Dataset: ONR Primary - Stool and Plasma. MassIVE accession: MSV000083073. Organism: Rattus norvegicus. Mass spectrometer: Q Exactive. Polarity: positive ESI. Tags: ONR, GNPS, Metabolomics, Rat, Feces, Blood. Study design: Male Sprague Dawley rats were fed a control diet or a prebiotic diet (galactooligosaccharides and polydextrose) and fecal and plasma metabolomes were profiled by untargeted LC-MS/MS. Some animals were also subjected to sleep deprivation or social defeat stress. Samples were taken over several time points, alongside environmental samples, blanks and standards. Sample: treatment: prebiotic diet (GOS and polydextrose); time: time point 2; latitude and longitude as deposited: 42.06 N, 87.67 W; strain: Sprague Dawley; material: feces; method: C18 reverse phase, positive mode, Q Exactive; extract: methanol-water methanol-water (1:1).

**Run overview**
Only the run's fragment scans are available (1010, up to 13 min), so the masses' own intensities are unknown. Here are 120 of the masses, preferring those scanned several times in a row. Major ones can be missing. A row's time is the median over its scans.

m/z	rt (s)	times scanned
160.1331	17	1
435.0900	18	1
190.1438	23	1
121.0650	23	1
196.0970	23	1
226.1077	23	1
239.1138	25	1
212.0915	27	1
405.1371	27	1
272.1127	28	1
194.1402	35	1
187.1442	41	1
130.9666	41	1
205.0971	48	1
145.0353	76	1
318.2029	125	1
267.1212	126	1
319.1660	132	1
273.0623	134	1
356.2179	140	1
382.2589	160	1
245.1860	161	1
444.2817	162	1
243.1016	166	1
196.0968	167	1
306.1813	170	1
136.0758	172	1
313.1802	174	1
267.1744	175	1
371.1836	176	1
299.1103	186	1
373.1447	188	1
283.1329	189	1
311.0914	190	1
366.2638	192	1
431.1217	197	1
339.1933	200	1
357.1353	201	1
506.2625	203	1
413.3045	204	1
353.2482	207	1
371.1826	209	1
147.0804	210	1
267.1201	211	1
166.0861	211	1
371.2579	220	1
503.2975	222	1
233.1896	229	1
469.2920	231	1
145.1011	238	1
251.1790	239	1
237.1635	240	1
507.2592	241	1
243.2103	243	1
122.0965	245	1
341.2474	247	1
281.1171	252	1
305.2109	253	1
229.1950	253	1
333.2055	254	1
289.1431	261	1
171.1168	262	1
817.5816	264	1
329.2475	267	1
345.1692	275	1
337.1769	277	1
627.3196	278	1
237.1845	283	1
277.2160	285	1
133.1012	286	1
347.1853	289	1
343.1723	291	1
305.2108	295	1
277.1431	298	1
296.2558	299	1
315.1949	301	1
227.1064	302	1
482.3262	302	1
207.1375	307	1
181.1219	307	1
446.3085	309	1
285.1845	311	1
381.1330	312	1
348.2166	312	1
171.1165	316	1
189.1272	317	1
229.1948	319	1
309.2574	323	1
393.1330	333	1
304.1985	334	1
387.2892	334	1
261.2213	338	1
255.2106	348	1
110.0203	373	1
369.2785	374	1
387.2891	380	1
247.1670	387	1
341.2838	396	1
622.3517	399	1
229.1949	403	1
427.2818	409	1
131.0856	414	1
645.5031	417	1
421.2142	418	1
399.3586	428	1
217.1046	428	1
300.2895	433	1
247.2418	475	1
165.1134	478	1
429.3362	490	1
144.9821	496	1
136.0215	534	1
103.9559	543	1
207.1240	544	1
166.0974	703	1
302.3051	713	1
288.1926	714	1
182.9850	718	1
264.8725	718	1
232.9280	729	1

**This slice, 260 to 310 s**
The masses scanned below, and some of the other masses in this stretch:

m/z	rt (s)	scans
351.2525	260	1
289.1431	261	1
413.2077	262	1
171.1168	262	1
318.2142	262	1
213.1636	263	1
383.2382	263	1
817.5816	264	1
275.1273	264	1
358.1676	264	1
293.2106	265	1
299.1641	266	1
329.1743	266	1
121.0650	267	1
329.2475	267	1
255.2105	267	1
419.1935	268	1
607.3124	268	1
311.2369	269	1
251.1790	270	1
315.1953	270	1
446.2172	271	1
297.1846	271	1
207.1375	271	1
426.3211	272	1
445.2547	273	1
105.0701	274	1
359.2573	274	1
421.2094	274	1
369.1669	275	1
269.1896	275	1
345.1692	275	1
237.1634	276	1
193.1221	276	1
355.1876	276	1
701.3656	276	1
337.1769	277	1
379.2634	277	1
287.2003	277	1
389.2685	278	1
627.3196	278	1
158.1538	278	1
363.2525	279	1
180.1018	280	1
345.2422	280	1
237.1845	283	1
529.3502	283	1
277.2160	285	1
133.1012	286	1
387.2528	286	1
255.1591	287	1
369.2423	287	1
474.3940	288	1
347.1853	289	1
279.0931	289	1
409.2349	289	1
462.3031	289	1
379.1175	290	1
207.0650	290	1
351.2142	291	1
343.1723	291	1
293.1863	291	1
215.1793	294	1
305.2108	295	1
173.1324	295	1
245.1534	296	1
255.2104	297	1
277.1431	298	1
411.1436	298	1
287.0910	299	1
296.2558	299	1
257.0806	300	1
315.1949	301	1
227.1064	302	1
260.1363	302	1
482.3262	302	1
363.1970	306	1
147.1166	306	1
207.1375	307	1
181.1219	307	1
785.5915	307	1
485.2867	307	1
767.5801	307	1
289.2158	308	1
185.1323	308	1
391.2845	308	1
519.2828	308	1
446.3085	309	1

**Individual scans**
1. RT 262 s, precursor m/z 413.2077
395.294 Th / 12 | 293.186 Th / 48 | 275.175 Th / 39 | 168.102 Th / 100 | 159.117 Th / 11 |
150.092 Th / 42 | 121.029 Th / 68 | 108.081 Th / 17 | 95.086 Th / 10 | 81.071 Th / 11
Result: Ion formula C23H29N2O5+; adduct and structure open. This scan alone may not settle the call.
Fragment ions:
293.186 C16H25N2O3+
275.175 C16H23N2O2+
168.102 C9H14NO2+
159.117 C12H15+
150.092 C9H12NO+
121.029 C7H5O2+
108.081 C7H10N+
95.086 C7H11+
81.071 C6H9+

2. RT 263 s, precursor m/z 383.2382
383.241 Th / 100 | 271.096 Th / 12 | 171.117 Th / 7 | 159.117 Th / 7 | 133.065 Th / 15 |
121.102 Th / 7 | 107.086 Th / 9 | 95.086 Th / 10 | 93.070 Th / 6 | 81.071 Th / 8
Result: By mass alone: 171.117 C13H15+, 159.117 C12H15+, 121.102 C9H13+, 107.086 C8H11+, 95.086 C7H11+, 93.070 C7H9+, 81.071 C6H9+. Formula: undetermined. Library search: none.

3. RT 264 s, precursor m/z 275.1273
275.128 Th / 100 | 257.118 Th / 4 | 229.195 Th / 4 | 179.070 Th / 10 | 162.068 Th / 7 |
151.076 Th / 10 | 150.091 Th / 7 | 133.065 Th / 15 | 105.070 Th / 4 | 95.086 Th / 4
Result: Ion formula C16H19O4+; adduct and structure open.
Fragment ions:
275.128 precursor
257.118 C16H17O3+ (loss of H2O)
179.070 C10H11O3+ (loss of C6H8O)
162.068 C10H10O2+•
151.076 C9H11O2+
133.065 C9H9O+
105.070 C8H9+
95.086 C7H11+

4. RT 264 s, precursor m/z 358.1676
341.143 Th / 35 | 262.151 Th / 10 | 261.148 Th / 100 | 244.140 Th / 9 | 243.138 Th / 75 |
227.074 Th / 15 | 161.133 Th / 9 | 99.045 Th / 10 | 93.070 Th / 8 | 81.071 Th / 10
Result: Likely formula C17H24O5S ([M+NH4]+, ion C17H28NO5S+).
Fragment ions:
341.143 C17H25O5S+ (loss of NH3)
261.148 C16H21O3+
243.138 C16H19O2+
227.074 C11H15O3S+
161.133 C12H17+
99.045 C5H7O2+
93.070 C7H9+
81.071 C6H9+

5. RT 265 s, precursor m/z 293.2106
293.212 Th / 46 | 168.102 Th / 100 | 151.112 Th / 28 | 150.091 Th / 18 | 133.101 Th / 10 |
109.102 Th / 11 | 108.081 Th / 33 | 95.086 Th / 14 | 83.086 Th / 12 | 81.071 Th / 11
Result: Ion formula C18H29O3+; adduct and structure open. Much of the strong signal is not assigned to this ion.

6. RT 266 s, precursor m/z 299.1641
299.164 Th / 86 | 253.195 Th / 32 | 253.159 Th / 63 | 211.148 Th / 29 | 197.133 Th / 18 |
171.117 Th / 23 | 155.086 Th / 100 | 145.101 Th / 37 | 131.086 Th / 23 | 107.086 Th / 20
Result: Ion formula C19H23O3+; adduct and structure open.
Fragment ions:
299.164 precursor
253.159 C18H21O+ (loss of CH2O2)
211.148 C16H19+ (loss of C3H4O3)
197.133 C15H17+
171.117 C13H15+
155.086 C12H11+
145.101 C11H13+
131.086 C10H11+
107.086 C8H11+

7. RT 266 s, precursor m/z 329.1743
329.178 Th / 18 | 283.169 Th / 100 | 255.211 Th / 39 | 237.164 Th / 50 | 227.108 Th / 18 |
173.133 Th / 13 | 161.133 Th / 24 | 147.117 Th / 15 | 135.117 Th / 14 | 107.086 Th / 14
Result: Ion formula C20H25O4+; adduct and structure open.
Fragment ions:
329.178 precursor
283.169 C19H23O2+ (loss of CH2O2)
237.164 C18H21+ (loss of C2H4O4)
227.108 C15H15O2+
173.133 C13H17+
161.133 C12H17+
147.117 C11H15+
135.117 C10H15+
107.086 C8H11+

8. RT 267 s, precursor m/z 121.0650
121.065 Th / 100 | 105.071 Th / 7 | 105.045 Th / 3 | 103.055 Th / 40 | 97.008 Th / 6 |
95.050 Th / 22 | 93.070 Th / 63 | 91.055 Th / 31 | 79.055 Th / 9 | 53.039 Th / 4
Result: Ion formula C8H9O+; adduct and structure open. Likely class: Benzene and substituted derivatives.
Fragment ions:
121.065 precursor
103.055 C8H7+ (loss of H2O)
95.050 C6H7O+ (loss of C2H2)
93.070 C7H9+ (loss of CO)
91.055 C7H7+ (loss of CH2O)
79.055 C6H7+ (loss of C2H2O)
53.039 C4H5+ (loss of C4H4O)

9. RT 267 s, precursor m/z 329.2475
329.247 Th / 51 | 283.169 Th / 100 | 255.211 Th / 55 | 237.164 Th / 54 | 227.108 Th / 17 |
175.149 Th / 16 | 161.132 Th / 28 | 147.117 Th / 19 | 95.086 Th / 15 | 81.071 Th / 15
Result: Ion formula C22H33O2+; adduct and structure open. Likely class: Steroids and steroid derivatives. This scan alone may not settle the call.
Fragment ions:
329.247 precursor
255.211 C19H27+ (loss of C3H6O2)
175.149 C13H19+
161.132 C12H17+
147.117 C11H15+
95.086 C7H11+
81.071 C6H9+

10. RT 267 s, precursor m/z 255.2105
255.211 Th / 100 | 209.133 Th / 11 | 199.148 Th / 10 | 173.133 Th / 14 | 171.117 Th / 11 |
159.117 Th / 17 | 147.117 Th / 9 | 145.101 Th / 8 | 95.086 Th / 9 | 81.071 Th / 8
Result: Ion formula C19H27+; adduct and structure open.
Fragment ions:
255.211 precursor
199.148 C15H19+ (loss of C4H8)
173.133 C13H17+ (loss of C6H10)
171.117 C13H15+ (loss of C6H12)
159.117 C12H15+ (loss of C7H12)
147.117 C11H15+
145.101 C11H13+
95.086 C7H11+
81.071 C6H9+

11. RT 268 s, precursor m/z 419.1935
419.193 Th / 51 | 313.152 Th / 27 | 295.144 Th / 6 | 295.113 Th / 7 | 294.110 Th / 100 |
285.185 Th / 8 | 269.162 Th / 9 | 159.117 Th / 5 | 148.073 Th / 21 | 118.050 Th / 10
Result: Likely formula C23H28N2O4 ([M+Na]+, ion C23H28N2NaO4+).
Fragment ions:
419.193 precursor
295.144 C18H19N2O2+
294.110 C16H17NNaO3+
285.185 C19H25O2+
269.162 C15H22N2NaO+
159.117 C12H15+
148.073 C7H11NNaO+
118.050 C4H8NO3+

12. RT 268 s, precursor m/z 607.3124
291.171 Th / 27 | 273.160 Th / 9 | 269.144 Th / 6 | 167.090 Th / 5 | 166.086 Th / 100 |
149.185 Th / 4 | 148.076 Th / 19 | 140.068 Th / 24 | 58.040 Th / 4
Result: Ion formula probably C33H43N4O7+. Likely class: Tetrapyrroles and derivatives. This scan alone may not settle the call.
Fragment ions:
291.171 C16H23N2O3+
273.160 C16H21N2O2+
166.086 C9H12NO2+
148.076 C9H10NO+

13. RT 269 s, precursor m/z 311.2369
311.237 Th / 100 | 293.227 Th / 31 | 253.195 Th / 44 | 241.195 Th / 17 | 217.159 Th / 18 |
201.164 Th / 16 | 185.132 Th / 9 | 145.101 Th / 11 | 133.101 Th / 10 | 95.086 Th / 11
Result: Ion formula C22H31O+; adduct and structure open.
Structure candidates for C22H32O2 [M+H-H2O]+, most likely first:
CC(C=O)C1CCC2C3=CC=C4CC(O)CCC4(C)C3CCC21C: 0.30
CC#CC1(O)CCC2C3CCC4CC(=O)CCC4(C)C3CCC21C: 0.03
something else: 0.67
Fragment ions:
311.237 precursor
293.227 C22H29+ (loss of H2O)
253.195 C19H25+ (loss of C3H6O)
241.195 C18H25+ (loss of C4H6O)
217.159 C15H21O+ (loss of C7H10)
201.164 C15H21+
185.132 C14H17+
145.101 C11H13+
133.101 C10H13+
95.086 C7H11+

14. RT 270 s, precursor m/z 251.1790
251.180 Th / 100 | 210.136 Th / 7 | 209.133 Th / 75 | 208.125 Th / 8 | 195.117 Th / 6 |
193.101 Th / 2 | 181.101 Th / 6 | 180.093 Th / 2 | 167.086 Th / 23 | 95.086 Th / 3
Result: Ion formula C19H23+; adduct and structure open.
Fragment ions:
251.180 precursor
209.133 C16H17+ (loss of C3H6)
208.125 C16H16+•
195.117 C15H15+ (loss of C4H8)
181.101 C14H13+ (loss of C5H10)
167.086 C13H11+ (loss of C6H12)

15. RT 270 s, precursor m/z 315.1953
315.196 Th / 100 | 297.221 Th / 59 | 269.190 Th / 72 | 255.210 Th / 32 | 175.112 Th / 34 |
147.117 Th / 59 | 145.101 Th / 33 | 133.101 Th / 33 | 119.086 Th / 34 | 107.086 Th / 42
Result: Ion formula C20H27O3+; adduct and structure open.
Structure candidates, most likely first:
CC(C)(O)c1ccc2c(c1)C(O)CC1C(C)(C(=O)O)CCCC21C as [M+H-H2O]+: 0.08
CC(C)c1ccc2c(c1)C(=O)CC1C(C)(C(=O)O)CCCC21C as [M+H]+: 0.05
CC(C)c1ccc2c(c1)C(OO)CC1C(C)(C(=O)O)CCCC21C as [M+H-H2O]+: 0.05
something else: 0.82
Fragment ions:
315.196 precursor
269.190 C19H25O+ (loss of CH2O2)
175.112 C12H15O+
147.117 C11H15+
145.101 C11H13+
133.101 C10H13+
119.086 C9H11+
107.086 C8H11+

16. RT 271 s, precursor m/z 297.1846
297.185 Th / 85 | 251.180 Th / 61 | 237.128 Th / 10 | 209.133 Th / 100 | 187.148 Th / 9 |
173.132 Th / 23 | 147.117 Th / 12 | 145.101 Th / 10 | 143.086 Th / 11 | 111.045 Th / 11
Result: Ion formula C20H25O2+; adduct and structure open.
Fragment ions:
297.185 precursor
251.180 C19H23+ (loss of CH2O2)
237.128 C17H17O+ (loss of C3H8O)
209.133 C16H17+ (loss of C4H8O2)
187.148 C14H19+
173.132 C13H17+
147.117 C11H15+
145.101 C11H13+
143.086 C11H11+
111.045 C6H7O2+

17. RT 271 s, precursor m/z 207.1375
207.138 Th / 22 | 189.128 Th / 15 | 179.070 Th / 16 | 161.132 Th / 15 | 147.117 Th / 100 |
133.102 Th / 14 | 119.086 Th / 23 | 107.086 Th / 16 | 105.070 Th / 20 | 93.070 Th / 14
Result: Ion formula C13H19O2+; adduct and structure open.
Fragment ions:
207.138 precursor
189.128 C13H17O+ (loss of H2O)
161.132 C12H17+ (loss of CH2O2)
147.117 C11H15+ (loss of C2H4O2)
133.102 C10H13+ (loss of C3H6O2)
119.086 C9H11+ (loss of C4H8O2)
107.086 C8H11+
105.070 C8H9+
93.070 C7H9+

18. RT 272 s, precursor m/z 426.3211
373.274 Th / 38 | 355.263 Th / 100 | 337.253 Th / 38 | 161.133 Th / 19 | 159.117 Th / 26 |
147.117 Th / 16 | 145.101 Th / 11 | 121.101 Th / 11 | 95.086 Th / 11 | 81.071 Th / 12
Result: [M+NH4]+ of C24H40O5, probably Muricholic acid, CC(CCC(=O)O)C1CCC2C3C(O)C(O)C4CC(O)CCC4(C)C3CCC12C. Likely class: Steroids and steroid derivatives.
Structure candidates for C24H40O5 [M+NH4]+, most likely first:
Muricholic acid, CC(CCC(=O)O)C1CCC2C3C(O)C(O)C4CC(O)CCC4(C)C3CCC12C: 0.73
CC(CCC(=O)O)C1CCC2C3C(O)CC4CC(O)CCC4(C)C3C(O)CC12C: 0.05
something else: 0.22
Fragment ions:
373.274 C24H37O3+ (loss of 2 H2O + NH3)
355.263 C24H35O2+
337.253 C24H33O+
161.133 C12H17+
159.117 C12H15+
147.117 C11H15+
145.101 C11H13+
121.101 C9H13+
95.086 C7H11+
81.071 C6H9+

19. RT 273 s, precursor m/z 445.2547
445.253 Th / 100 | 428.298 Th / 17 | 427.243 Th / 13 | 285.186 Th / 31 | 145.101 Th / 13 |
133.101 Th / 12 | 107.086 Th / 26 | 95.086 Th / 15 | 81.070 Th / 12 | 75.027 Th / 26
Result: By mass alone: 145.101 C11H13+, 133.101 C10H13+, 107.086 C8H11+, 95.086 C7H11+, 81.070 C6H9+. Formula: undetermined. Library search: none.

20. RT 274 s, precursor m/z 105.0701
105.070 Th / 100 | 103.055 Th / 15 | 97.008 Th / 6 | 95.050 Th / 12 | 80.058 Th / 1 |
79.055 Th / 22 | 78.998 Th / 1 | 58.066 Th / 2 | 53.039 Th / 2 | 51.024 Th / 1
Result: Ion formula C8H9+; adduct and structure open.

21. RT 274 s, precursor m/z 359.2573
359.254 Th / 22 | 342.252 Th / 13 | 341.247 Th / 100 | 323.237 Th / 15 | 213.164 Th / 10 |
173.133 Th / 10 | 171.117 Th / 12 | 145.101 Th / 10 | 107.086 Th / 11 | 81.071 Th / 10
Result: Ion formula C23H35O3+; adduct and structure open. Likely class: Steroids and steroid derivatives.
Fragment ions:
341.247 C23H33O2+ (loss of H2O)
323.237 C23H31O+ (loss of 2 H2O)
213.164 C16H21+
173.133 C13H17+
171.117 C13H15+
145.101 C11H13+
107.086 C8H11+
81.071 C6H9+

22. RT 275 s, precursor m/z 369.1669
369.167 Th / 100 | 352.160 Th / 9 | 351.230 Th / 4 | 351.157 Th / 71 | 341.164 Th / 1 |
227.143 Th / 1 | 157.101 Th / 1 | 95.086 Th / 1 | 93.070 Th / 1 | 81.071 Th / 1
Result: Likely formula C20H26O5 ([M+Na]+, ion C20H26NaO5+). Likely class: Prenol lipids.
Fragment ions:
369.167 precursor
351.157 C20H24NaO4+ (loss of H2O)

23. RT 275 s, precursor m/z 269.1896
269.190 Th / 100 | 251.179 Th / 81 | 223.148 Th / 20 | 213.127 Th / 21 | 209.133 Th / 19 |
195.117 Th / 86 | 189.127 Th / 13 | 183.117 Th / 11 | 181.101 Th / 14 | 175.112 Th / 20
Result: Ion formula C19H25O+; adduct and structure open.
Fragment ions:
269.190 precursor
251.179 C19H23+ (loss of H2O)
223.148 C17H19+ (loss of C2H6O)
213.127 C15H17O+ (loss of C4H8)
209.133 C16H17+ (loss of C3H8O)
195.117 C15H15+ (loss of C4H10O)
189.127 C13H17O+ (loss of C6H8)
183.117 C14H15+ (loss of C5H10O)
181.101 C14H13+ (loss of C5H12O)
175.112 C12H15O+ (loss of C7H10)

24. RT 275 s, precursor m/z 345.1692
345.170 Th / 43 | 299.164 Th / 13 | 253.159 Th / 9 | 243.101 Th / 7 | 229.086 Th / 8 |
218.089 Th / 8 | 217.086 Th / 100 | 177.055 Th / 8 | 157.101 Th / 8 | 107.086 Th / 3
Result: Ion formula C20H25O5+; adduct and structure open. Likely class: Prenol lipids.
Fragment ions:
345.170 precursor
299.164 C19H23O3+ (loss of CH2O2)
253.159 C18H21O+ (loss of C2H4O4)
243.101 C15H15O3+
229.086 C14H13O3+
217.086 C13H13O3+
177.055 C10H9O3+
157.101 C12H13+

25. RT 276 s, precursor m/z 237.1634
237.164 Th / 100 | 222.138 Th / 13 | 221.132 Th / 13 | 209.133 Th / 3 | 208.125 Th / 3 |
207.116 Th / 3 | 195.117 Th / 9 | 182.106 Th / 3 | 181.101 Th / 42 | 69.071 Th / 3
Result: Ion formula C18H21+; adduct and structure open.
Fragment ions:
237.164 precursor
221.132 C17H17+ (loss of CH4)
209.133 C16H17+ (loss of C2H4)
195.117 C15H15+ (loss of C3H6)
181.101 C14H13+ (loss of C4H8)
69.071 C5H9+

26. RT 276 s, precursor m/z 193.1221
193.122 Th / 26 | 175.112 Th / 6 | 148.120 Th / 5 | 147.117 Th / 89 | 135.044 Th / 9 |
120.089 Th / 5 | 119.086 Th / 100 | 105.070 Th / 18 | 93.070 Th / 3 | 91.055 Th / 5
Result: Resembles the [M+H-H2O]+ spectrum of Methyl jasmonate (CCC=CCC1C(=O)CCC1CC(=O)OC, m/z 207.1380); the precursor differs by -CH2. That gives C12H17O2+. The link is tentative.
Fragment ions:
193.122 precursor
175.112 C12H15O+ (loss of H2O)
147.117 C11H15+ (loss of CH2O2)
119.086 C9H11+ (loss of C3H6O2)
105.070 C8H9+ (loss of C4H8O2)
93.070 C7H9+
91.055 C7H7+

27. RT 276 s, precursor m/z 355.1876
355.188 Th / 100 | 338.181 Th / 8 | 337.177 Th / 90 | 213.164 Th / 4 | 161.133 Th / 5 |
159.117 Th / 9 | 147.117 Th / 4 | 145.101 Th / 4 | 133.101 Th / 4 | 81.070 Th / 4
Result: Likely formula C20H28O4 ([M+Na]+, ion C20H28NaO4+).
Fragment ions:
355.188 precursor
337.177 C20H26NaO3+ (loss of H2O)
213.164 C16H21+
161.133 C12H17+
159.117 C12H15+
147.117 C11H15+
145.101 C11H13+
133.101 C10H13+
81.070 C6H9+

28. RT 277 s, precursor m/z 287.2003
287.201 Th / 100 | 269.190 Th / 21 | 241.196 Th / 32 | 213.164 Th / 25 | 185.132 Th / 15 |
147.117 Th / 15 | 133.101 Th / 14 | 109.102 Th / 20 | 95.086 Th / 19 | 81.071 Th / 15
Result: Ion formula C19H27O2+; adduct and structure open.
Fragment ions:
287.201 precursor
269.190 C19H25O+ (loss of H2O)
241.196 C18H25+ (loss of CH2O2)
213.164 C16H21+ (loss of C3H6O2)
185.132 C14H17+
147.117 C11H15+
133.101 C10H13+
109.102 C8H13+
95.086 C7H11+
81.071 C6H9+

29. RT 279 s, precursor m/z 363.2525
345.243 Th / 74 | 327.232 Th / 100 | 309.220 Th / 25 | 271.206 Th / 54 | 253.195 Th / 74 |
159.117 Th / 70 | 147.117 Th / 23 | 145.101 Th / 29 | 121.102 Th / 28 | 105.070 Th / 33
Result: Level 3: related to the [M+H-H2O]+ ion of cholic acid, CC(CCC(=O)O)C1CCC2C3C(O)CC4CC(O)CCC4(C)C3CC(O)C12C, with -C2H4 (-28.0313 Da). That gives C22H35O4+. The scaffold is a hypothesis.
Fragment ions:
345.243 C22H33O3+ (loss of H2O)
327.232 C22H31O2+ (loss of 2 H2O)
159.117 C12H15+
147.117 C11H15+
145.101 C11H13+
121.102 C9H13+
105.070 C8H9+

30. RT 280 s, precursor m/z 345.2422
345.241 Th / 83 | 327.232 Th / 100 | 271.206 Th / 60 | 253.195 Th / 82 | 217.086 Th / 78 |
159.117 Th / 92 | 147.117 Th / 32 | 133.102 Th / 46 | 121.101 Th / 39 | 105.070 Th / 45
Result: Ion formula C22H33O3+; adduct and structure open.
Fragment ions:
345.241 precursor
327.232 C22H31O2+ (loss of H2O)
271.206 C19H27O+ (loss of C3H6O2)
253.195 C19H25+ (loss of C3H8O3)
217.086 C13H13O3+
159.117 C12H15+
147.117 C11H15+
133.102 C10H13+
121.101 C9H13+
105.070 C8H9+

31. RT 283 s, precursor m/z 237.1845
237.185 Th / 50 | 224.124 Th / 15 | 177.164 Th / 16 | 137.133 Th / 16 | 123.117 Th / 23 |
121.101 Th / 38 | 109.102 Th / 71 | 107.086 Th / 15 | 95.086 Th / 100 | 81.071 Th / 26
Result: Ion formula C15H25O2+; adduct and structure open.
Fragment ions:
237.185 precursor
177.164 C13H21+ (loss of C2H4O2)
137.133 C10H17+
123.117 C9H15+
121.101 C9H13+
109.102 C8H13+
107.086 C8H11+
95.086 C7H11+
81.071 C6H9+

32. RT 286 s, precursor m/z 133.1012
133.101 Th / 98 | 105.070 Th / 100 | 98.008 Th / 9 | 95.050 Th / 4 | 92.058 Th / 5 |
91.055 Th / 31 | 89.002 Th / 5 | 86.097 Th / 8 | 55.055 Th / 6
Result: Ion formula C10H13+; adduct and structure open. Possibly formed in the source.
Fragment ions:
133.101 precursor
105.070 C8H9+ (loss of C2H4)
91.055 C7H7+ (loss of C3H6)
55.055 C4H7+ (loss of C6H6)

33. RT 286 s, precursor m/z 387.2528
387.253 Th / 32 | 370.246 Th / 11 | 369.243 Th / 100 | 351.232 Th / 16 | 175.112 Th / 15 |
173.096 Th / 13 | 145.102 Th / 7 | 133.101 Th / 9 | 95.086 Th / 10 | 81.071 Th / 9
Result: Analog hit: Muricholic acid | CC(CCC(=O)O)C1CCC2C3C(O)C(O)C4CC(O)CCC4(C)C3CCC12C | [M+H-2H2O]+ | delta +13.9793 | +O -H2. That gives C24H35O4+. The formula is firmer than the structure.
Fragment ions:
387.253 precursor
369.243 C24H33O3+ (loss of H2O)
351.232 C24H31O2+ (loss of 2 H2O)
175.112 C12H15O+
173.096 C12H13O+
145.102 C11H13+
133.101 C10H13+
95.086 C7H11+
81.071 C6H9+

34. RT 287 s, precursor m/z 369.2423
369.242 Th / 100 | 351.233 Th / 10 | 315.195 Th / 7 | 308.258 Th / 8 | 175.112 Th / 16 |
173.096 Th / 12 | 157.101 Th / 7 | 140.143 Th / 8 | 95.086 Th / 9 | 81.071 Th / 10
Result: Ion formula C24H33O3+; adduct and structure open. Likely class: Steroids and steroid derivatives.
Fragment ions:
369.242 precursor
351.233 C24H31O2+ (loss of H2O)
315.195 C20H27O3+ (loss of C4H6)
175.112 C12H15O+
173.096 C12H13O+
157.101 C12H13+
95.086 C7H11+
81.071 C6H9+

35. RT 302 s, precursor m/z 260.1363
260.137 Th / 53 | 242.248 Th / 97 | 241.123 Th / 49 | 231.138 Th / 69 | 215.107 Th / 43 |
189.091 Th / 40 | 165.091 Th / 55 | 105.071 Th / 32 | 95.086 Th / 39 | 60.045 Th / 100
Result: Ion formula probably C16H19O3+. The selected precursor is its M+1 isotope peak.

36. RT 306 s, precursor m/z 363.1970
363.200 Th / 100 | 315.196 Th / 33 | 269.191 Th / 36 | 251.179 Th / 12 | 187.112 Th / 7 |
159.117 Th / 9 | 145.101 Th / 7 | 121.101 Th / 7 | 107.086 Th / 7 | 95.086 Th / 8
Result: By mass alone: 159.117 C12H15+, 145.101 C11H13+, 121.101 C9H13+, 107.086 C8H11+, 95.086 C7H11+. Ranked ion formulas (unconfirmed): C21H28FO4+ 0.08. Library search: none.

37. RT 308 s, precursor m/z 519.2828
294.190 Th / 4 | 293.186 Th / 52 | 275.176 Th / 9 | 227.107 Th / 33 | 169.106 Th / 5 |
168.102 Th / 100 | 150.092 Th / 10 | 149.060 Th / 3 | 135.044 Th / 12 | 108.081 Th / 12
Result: By mass alone: 150.092 C9H12NO+, 108.081 C7H10N+. Ranked ion formulas (unconfirmed): C29H40N2NaO5+ 0.18. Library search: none.

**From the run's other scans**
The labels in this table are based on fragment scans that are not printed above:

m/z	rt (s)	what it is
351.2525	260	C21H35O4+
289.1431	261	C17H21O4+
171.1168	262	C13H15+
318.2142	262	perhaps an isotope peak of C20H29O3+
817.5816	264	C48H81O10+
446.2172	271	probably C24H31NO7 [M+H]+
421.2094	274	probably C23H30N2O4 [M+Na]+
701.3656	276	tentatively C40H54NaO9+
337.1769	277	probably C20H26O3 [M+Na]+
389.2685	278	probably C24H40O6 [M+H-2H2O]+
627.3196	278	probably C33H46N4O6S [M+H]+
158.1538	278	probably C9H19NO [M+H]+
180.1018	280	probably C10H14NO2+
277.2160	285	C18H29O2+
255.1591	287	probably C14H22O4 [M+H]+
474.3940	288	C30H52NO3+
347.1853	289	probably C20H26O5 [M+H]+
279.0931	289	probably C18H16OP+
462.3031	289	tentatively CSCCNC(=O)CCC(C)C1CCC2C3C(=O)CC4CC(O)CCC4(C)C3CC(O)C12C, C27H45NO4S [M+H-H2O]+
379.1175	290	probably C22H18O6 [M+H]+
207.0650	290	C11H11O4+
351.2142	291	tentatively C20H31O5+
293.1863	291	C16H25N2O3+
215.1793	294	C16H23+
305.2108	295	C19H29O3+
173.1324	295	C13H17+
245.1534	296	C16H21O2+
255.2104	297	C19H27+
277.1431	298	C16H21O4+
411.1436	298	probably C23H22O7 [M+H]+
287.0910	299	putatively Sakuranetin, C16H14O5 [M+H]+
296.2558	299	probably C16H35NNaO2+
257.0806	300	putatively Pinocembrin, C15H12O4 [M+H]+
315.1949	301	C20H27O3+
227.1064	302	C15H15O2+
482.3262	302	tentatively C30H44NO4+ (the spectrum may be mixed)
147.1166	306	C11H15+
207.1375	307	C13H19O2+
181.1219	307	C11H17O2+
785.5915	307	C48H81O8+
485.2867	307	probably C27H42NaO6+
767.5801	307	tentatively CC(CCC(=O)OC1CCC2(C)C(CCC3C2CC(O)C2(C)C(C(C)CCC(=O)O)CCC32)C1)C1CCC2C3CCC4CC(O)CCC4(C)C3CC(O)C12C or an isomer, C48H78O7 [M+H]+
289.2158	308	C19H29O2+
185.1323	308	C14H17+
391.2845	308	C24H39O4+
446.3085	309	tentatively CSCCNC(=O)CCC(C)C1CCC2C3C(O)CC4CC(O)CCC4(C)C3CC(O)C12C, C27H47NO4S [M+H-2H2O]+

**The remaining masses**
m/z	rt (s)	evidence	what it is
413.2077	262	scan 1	probably C23H29N2O5+
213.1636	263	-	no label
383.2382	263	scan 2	no label
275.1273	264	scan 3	C16H19O4+
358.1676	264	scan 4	probably C17H24O5S [M+NH4]+
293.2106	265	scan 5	probably C18H29O3+ (the spectrum may be mixed)
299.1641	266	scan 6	C19H23O3+
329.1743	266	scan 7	C20H25O4+
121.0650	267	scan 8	C8H9O+
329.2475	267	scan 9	probably C22H33O2+
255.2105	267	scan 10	C19H27+
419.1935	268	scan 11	probably C23H28N2O4 [M+Na]+
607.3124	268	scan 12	tentatively C33H43N4O7+
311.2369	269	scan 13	C22H31O+
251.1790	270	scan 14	C19H23+
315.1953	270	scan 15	C20H27O3+
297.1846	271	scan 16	C20H25O2+
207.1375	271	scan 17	C13H19O2+
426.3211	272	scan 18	likely Muricholic acid, C24H40O5 [M+NH4]+
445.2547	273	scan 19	no label
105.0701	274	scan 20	probably C8H9+
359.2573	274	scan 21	C23H35O3+
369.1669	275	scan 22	probably C20H26O5 [M+Na]+
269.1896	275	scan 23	C19H25O+
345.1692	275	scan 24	C20H25O5+
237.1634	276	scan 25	C18H21+
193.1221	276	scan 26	C12H17O2+
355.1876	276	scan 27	probably C20H28O4 [M+Na]+
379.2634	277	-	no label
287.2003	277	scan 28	C19H27O2+
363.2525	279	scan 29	C22H35O4+
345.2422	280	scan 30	C22H33O3+
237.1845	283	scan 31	C15H25O2+
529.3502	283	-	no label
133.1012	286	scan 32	C10H13+
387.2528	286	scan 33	C24H35O4+
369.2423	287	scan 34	C24H33O3+
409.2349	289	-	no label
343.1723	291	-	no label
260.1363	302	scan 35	perhaps an isotope peak of C16H19O3+
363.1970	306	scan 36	no label
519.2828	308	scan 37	no label